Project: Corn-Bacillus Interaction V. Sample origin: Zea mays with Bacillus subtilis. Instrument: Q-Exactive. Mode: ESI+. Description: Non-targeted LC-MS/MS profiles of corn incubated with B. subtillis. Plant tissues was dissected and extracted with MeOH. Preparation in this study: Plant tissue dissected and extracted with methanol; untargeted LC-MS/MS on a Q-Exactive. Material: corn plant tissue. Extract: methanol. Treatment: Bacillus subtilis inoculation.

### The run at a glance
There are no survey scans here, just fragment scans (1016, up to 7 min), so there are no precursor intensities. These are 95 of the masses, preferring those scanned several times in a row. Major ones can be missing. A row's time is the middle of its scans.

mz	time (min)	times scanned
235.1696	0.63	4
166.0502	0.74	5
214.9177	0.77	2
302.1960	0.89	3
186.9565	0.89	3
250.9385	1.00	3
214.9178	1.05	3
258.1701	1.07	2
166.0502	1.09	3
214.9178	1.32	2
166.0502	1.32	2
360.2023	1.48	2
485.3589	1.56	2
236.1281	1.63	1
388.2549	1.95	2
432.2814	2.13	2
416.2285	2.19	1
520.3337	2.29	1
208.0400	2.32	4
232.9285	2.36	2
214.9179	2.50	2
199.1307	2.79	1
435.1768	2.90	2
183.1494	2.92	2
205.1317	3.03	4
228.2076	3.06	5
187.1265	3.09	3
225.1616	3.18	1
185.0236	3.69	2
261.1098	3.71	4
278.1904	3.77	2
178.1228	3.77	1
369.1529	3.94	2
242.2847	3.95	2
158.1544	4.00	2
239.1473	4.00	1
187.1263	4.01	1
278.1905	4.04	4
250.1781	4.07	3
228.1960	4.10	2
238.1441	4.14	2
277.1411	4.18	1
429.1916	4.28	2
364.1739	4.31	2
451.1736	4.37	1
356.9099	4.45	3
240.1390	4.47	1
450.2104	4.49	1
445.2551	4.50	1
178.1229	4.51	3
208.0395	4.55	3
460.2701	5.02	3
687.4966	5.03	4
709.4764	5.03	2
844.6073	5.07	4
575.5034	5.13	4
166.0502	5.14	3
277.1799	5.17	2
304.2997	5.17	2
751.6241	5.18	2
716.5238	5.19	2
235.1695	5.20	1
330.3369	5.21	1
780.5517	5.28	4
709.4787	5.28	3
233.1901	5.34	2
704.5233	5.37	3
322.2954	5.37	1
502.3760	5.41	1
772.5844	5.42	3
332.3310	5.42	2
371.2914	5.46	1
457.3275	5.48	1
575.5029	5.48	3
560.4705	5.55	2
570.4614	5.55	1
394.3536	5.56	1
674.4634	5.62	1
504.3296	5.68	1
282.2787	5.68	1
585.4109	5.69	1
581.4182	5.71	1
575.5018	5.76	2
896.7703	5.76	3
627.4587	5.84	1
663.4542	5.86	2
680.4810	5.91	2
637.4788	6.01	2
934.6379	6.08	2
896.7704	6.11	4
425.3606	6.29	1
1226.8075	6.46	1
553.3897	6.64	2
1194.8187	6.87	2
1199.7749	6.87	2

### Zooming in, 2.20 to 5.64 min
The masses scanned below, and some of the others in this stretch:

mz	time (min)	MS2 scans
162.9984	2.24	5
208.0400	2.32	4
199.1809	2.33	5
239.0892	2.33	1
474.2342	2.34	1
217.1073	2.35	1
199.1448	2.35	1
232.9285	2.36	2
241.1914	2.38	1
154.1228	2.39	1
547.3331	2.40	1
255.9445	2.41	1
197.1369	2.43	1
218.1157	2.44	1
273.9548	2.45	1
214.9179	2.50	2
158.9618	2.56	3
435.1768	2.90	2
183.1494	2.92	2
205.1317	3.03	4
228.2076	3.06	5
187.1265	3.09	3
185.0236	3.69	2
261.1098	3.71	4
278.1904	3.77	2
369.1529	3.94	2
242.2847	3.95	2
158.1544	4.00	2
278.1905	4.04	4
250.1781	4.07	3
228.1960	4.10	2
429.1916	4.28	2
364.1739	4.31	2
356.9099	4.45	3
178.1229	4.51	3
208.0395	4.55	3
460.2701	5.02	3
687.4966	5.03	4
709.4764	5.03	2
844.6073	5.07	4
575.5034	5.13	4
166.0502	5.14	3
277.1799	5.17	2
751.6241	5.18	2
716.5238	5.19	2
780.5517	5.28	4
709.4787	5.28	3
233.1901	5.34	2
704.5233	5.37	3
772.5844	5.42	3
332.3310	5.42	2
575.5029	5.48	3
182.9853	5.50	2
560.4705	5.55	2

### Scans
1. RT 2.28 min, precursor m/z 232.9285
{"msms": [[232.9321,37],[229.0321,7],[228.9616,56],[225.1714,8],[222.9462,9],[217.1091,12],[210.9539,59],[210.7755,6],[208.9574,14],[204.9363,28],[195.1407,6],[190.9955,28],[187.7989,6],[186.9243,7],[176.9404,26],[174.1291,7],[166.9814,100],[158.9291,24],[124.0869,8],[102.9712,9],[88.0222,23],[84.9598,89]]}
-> Reads as inorganic or metal-containing ion. Confidence 0.80.

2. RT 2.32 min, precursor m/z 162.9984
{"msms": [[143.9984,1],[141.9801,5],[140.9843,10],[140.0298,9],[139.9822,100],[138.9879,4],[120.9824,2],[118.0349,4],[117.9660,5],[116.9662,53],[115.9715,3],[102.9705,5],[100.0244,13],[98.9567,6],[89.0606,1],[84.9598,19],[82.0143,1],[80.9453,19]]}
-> Reads as inorganic or metal-containing ion. Confidence 0.80.

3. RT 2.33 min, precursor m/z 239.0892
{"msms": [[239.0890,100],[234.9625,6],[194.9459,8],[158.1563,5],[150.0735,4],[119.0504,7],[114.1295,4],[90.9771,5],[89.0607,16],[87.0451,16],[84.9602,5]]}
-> The ion is C10H16NaO5+. Another ion of the same compound would help confirm this.

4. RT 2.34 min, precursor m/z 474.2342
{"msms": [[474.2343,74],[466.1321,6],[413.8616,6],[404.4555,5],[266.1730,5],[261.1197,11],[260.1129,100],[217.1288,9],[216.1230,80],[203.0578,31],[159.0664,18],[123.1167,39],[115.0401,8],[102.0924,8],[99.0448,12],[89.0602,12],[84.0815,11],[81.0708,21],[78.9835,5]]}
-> Best ion formula, uncertain: C22H36NO10+. Confidence 0.70.
Annotated peaks: 474.2343 = C22H36NO10+ precursor; 260.1129 = C11H18NO6+; 216.1230 = C10H18NO4+; 203.0578 = C11H9NO3+•; 123.1167 = C9H15+; 99.0448 = C5H7O2+; 89.0602 = C4H9O2+; 84.0815 = C5H10N+; 81.0708 = C6H9+

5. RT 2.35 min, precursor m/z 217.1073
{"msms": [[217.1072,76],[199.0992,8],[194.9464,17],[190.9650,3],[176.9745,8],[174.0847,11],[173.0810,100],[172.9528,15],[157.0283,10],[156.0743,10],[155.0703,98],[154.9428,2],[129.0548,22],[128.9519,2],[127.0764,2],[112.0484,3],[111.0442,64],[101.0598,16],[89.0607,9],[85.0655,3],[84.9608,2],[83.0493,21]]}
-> Tentatively Lactone G (AA-DEG), O=C1CCCCC(=O)OCCOCCO1 (C10H16O5, [M+H]+). Confidence 0.62.
Annotated peaks: 217.1072 = C10H17O5+ precursor; 173.0810 = C8H13O4+ (loss of C2H4O); 155.0703 = C8H11O3+ (loss of C2H6O2); 129.0548 = C6H9O3+ (loss of C4H8O2); 111.0442 = C6H7O2+; 101.0598 = C5H9O2+; 89.0607 = C4H9O2+; 83.0493 = C5H7O+
Possible structures for C10H16O5 [M+H]+ (probability): Lactone G (AA-DEG), O=C1CCCCC(=O)OCCOCCO1, p=0.62; something else, p=0.38

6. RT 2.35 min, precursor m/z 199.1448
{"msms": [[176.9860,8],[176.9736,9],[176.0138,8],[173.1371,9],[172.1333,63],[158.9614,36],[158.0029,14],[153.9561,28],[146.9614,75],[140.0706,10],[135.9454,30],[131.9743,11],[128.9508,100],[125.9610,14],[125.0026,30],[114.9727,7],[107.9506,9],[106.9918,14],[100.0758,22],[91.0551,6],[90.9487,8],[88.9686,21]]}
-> Best ion formula, uncertain: C10H19N2O2+. Another ion of the same compound would help confirm this. Much of the strong signal is not assigned to this ion.

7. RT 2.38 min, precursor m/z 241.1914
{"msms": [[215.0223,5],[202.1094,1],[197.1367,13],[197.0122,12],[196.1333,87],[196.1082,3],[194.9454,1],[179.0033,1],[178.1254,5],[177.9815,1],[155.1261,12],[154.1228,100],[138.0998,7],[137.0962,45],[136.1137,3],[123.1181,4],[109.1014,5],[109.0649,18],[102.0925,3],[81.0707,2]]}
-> C13H25N2O2+; most likely C13H24N2O2 as [M+H]+. No structure assigned. Confidence 0.81.
Annotated peaks: 196.1333 = C11H18NO2+ (loss of C2H7N); 154.1228 = C9H16NO+ (loss of C4H9NO); 137.0962 = C9H13O+; 109.1014 = C8H13+; 109.0649 = C7H9O+

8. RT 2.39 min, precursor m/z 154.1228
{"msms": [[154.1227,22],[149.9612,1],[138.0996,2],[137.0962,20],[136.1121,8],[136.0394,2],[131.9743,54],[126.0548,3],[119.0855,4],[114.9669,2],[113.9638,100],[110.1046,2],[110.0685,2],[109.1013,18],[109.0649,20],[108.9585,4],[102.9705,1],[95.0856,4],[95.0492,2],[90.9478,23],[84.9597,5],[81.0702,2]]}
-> Best ion formula, uncertain: C9H16NO+. Much of the strong signal is not assigned to this ion.

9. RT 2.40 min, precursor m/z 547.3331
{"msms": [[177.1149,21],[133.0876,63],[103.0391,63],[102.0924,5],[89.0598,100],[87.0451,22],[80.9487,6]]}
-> Likely dodecaethylene glycol, OCCOCCOCCOCCOCCOCCOCCOCCOCCOCCOCCOCCO (C24H50O13, [M+H]+). Confidence 0.81.
Annotated peaks: 103.0391 = C4H7O3+; 89.0598 = C4H9O2+; 87.0451 = C4H7O2+
Possible structures for C24H50O13 [M+H]+ (probability): dodecaethylene glycol, OCCOCCOCCOCCOCCOCCOCCOCCOCCOCCOCCOCCO, p=0.81; something else, p=0.19

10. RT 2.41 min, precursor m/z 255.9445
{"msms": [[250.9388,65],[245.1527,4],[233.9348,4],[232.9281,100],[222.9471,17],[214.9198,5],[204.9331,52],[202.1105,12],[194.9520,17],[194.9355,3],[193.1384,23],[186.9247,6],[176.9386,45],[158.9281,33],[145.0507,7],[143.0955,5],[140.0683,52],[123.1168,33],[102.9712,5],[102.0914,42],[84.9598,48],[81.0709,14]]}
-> Reads as inorganic or metal-containing ion. Confidence 0.80.

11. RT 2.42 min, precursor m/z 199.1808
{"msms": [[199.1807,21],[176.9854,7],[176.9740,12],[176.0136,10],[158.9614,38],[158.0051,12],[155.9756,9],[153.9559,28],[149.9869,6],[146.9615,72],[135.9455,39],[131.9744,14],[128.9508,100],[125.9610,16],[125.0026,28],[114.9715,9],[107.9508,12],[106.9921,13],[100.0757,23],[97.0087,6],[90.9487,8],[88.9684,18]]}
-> Best ion formula, uncertain: C11H23N2O+. This spectrum alone may not be enough to confirm it. Much of the strong signal is not assigned to this ion.

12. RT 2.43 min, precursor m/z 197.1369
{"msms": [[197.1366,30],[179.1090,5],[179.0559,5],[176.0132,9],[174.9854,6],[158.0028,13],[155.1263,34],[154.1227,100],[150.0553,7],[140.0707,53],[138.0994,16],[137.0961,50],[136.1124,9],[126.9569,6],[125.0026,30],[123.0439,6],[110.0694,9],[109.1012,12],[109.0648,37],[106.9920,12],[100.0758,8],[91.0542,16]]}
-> The ion is C11H18NO2+. What was isolated is the M+1 isotope of that ion. Confidence 0.94.

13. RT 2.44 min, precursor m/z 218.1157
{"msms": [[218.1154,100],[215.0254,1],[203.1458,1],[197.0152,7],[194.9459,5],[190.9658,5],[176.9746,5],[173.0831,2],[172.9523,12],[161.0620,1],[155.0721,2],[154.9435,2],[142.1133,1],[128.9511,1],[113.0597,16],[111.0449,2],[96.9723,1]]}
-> Best ion formula, uncertain: C11H17NNaO2+. This scan alone may not settle the call.

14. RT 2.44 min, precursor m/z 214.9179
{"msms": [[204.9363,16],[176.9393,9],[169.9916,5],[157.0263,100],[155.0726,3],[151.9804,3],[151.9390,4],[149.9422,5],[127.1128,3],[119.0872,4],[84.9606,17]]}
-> Reads as inorganic or metal-containing ion. Confidence 0.80.

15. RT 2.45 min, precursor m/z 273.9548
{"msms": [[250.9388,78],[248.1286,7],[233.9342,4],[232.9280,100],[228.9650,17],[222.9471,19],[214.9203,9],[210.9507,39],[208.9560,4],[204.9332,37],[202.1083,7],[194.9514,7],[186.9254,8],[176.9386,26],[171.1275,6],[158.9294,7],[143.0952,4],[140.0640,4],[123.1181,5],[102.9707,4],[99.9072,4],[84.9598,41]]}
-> Reads as inorganic or metal-containing ion. Confidence 0.80.

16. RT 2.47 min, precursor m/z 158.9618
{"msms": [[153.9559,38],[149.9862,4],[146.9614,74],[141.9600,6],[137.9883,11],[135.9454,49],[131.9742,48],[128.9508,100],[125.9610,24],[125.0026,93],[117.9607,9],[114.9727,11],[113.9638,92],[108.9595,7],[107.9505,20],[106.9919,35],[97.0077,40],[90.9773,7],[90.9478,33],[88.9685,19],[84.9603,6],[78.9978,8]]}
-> Reads as salt cluster ion. Confidence 0.80.

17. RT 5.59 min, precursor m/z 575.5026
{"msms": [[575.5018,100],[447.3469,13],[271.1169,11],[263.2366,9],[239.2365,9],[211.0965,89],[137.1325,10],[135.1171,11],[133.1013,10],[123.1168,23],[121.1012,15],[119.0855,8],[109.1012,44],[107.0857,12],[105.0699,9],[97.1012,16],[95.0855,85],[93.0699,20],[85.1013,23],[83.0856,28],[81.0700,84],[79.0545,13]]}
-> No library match. Tentative formulas, best first: C37H67O4+, score 0.80. Assuming C37H67O4+: peaks explained: 447.3469 C28H47O4+, 263.2366 C18H31O+, 239.2365 C16H31O+, 211.0965 C11H15O4+, 137.1325 C10H17+, 135.1171 C10H15+, 133.1013 C10H13+, 123.1168 C9H15+, 121.1012 C9H13+, 119.0855 C9H11+, 109.1012 C8H13+, 107.0857 C8H11+, 105.0699 C8H9+, 97.1012 C7H13+, 95.0855 C7H11+, 93.0699 C7H9+, 85.1013 C6H13+, 83.0856 C6H11+, 81.0700 C6H9+, 79.0545 C6H7+.

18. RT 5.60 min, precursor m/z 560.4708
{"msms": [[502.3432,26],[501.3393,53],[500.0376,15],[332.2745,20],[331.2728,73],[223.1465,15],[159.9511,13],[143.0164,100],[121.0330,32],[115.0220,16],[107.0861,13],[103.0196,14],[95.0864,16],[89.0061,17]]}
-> Best ion formula, uncertain: C32H66NO4S+. This scan alone may not settle the call. Confidence 0.71.
Annotated peaks: 143.0164 = C6H7O2S+; 115.0220 = C5H7OS+; 107.0861 = C8H11+; 95.0864 = C7H11+; 89.0061 = C3H5OS+

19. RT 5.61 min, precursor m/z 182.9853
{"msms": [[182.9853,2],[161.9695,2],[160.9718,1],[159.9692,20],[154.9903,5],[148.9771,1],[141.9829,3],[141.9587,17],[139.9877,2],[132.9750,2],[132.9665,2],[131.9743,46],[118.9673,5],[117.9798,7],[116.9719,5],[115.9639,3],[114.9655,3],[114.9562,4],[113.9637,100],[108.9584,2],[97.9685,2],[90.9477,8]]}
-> Reads as inorganic or metal-containing ion. Confidence 0.80.

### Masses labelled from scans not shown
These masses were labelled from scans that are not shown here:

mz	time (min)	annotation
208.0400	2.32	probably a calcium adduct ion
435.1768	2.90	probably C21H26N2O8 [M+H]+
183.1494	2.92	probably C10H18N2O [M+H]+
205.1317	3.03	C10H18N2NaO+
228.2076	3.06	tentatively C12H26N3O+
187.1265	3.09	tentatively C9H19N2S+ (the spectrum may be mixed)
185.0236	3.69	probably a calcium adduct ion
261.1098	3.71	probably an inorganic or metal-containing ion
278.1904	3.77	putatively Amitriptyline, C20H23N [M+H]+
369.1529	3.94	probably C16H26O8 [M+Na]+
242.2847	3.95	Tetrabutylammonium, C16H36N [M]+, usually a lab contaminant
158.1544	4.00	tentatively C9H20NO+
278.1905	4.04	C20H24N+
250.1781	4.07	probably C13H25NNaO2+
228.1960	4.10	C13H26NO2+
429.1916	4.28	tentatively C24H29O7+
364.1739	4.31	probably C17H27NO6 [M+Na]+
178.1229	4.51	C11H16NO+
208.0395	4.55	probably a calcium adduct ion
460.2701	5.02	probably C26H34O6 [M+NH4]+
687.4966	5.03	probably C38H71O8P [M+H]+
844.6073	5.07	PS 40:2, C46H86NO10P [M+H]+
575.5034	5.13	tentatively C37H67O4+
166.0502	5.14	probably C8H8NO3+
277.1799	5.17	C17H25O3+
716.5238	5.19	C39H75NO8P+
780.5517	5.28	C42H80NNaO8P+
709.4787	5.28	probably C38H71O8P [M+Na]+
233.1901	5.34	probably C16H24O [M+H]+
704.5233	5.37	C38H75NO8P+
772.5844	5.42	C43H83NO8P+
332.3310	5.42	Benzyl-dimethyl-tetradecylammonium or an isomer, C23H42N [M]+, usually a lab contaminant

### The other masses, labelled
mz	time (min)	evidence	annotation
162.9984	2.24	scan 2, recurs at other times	probably an inorganic or metal-containing ion (perhaps background, or a peak's tail)
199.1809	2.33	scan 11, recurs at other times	tentatively C11H23N2O+ (the spectrum may be mixed) (perhaps background, or a peak's tail)
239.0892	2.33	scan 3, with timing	probably [M+Na]+ of the molecule that gives 217.1073 (tentatively Lactone G (AA-DEG)), usually a lab contaminant
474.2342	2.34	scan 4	tentatively C22H36NO10+
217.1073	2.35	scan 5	tentatively Lactone G (AA-DEG), C10H16O5 [M+H]+, usually a lab contaminant
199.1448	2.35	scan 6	tentatively C10H19N2O2+ (the spectrum may be mixed)
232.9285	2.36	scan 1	probably an inorganic or metal-containing ion
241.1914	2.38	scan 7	probably C13H24N2O2 [M+H]+
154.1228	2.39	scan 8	tentatively C9H16NO+ (the spectrum may be mixed)
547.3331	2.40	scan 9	likely dodecaethylene glycol, C24H50O13 [M+H]+, usually a lab contaminant
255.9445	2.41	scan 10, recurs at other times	probably an inorganic or metal-containing ion (perhaps background, or a peak's tail)
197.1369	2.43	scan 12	perhaps an isotope peak of C11H18NO2+
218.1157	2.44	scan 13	tentatively C11H17NNaO2+
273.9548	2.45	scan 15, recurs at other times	probably an inorganic or metal-containing ion (perhaps background, or a peak's tail)
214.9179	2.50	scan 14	probably an inorganic or metal-containing ion
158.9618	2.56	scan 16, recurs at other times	probably a salt cluster ion (perhaps background, or a peak's tail)
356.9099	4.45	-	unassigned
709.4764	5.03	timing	probably [M+Na]+ of the molecule that gives 687.4966 (C38H71O8P)
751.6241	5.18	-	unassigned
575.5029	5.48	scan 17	unassigned
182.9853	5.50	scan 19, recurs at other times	probably an inorganic or metal-containing ion (perhaps background, or a peak's tail)
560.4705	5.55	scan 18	tentatively C32H66NO4S+

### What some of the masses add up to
- At 2.35 min, 2 masses probably come from one molecule, tentatively Lactone G (AA-DEG) (C10H16O5), usually a lab contaminant: 217.1073 [M+H]+ and 239.0892 [M+Na]+.
- At 5.03 min, 2 masses probably come from one molecule, C38H71O8P: 687.4966 [M+H]+ and 709.4764 [M+Na]+.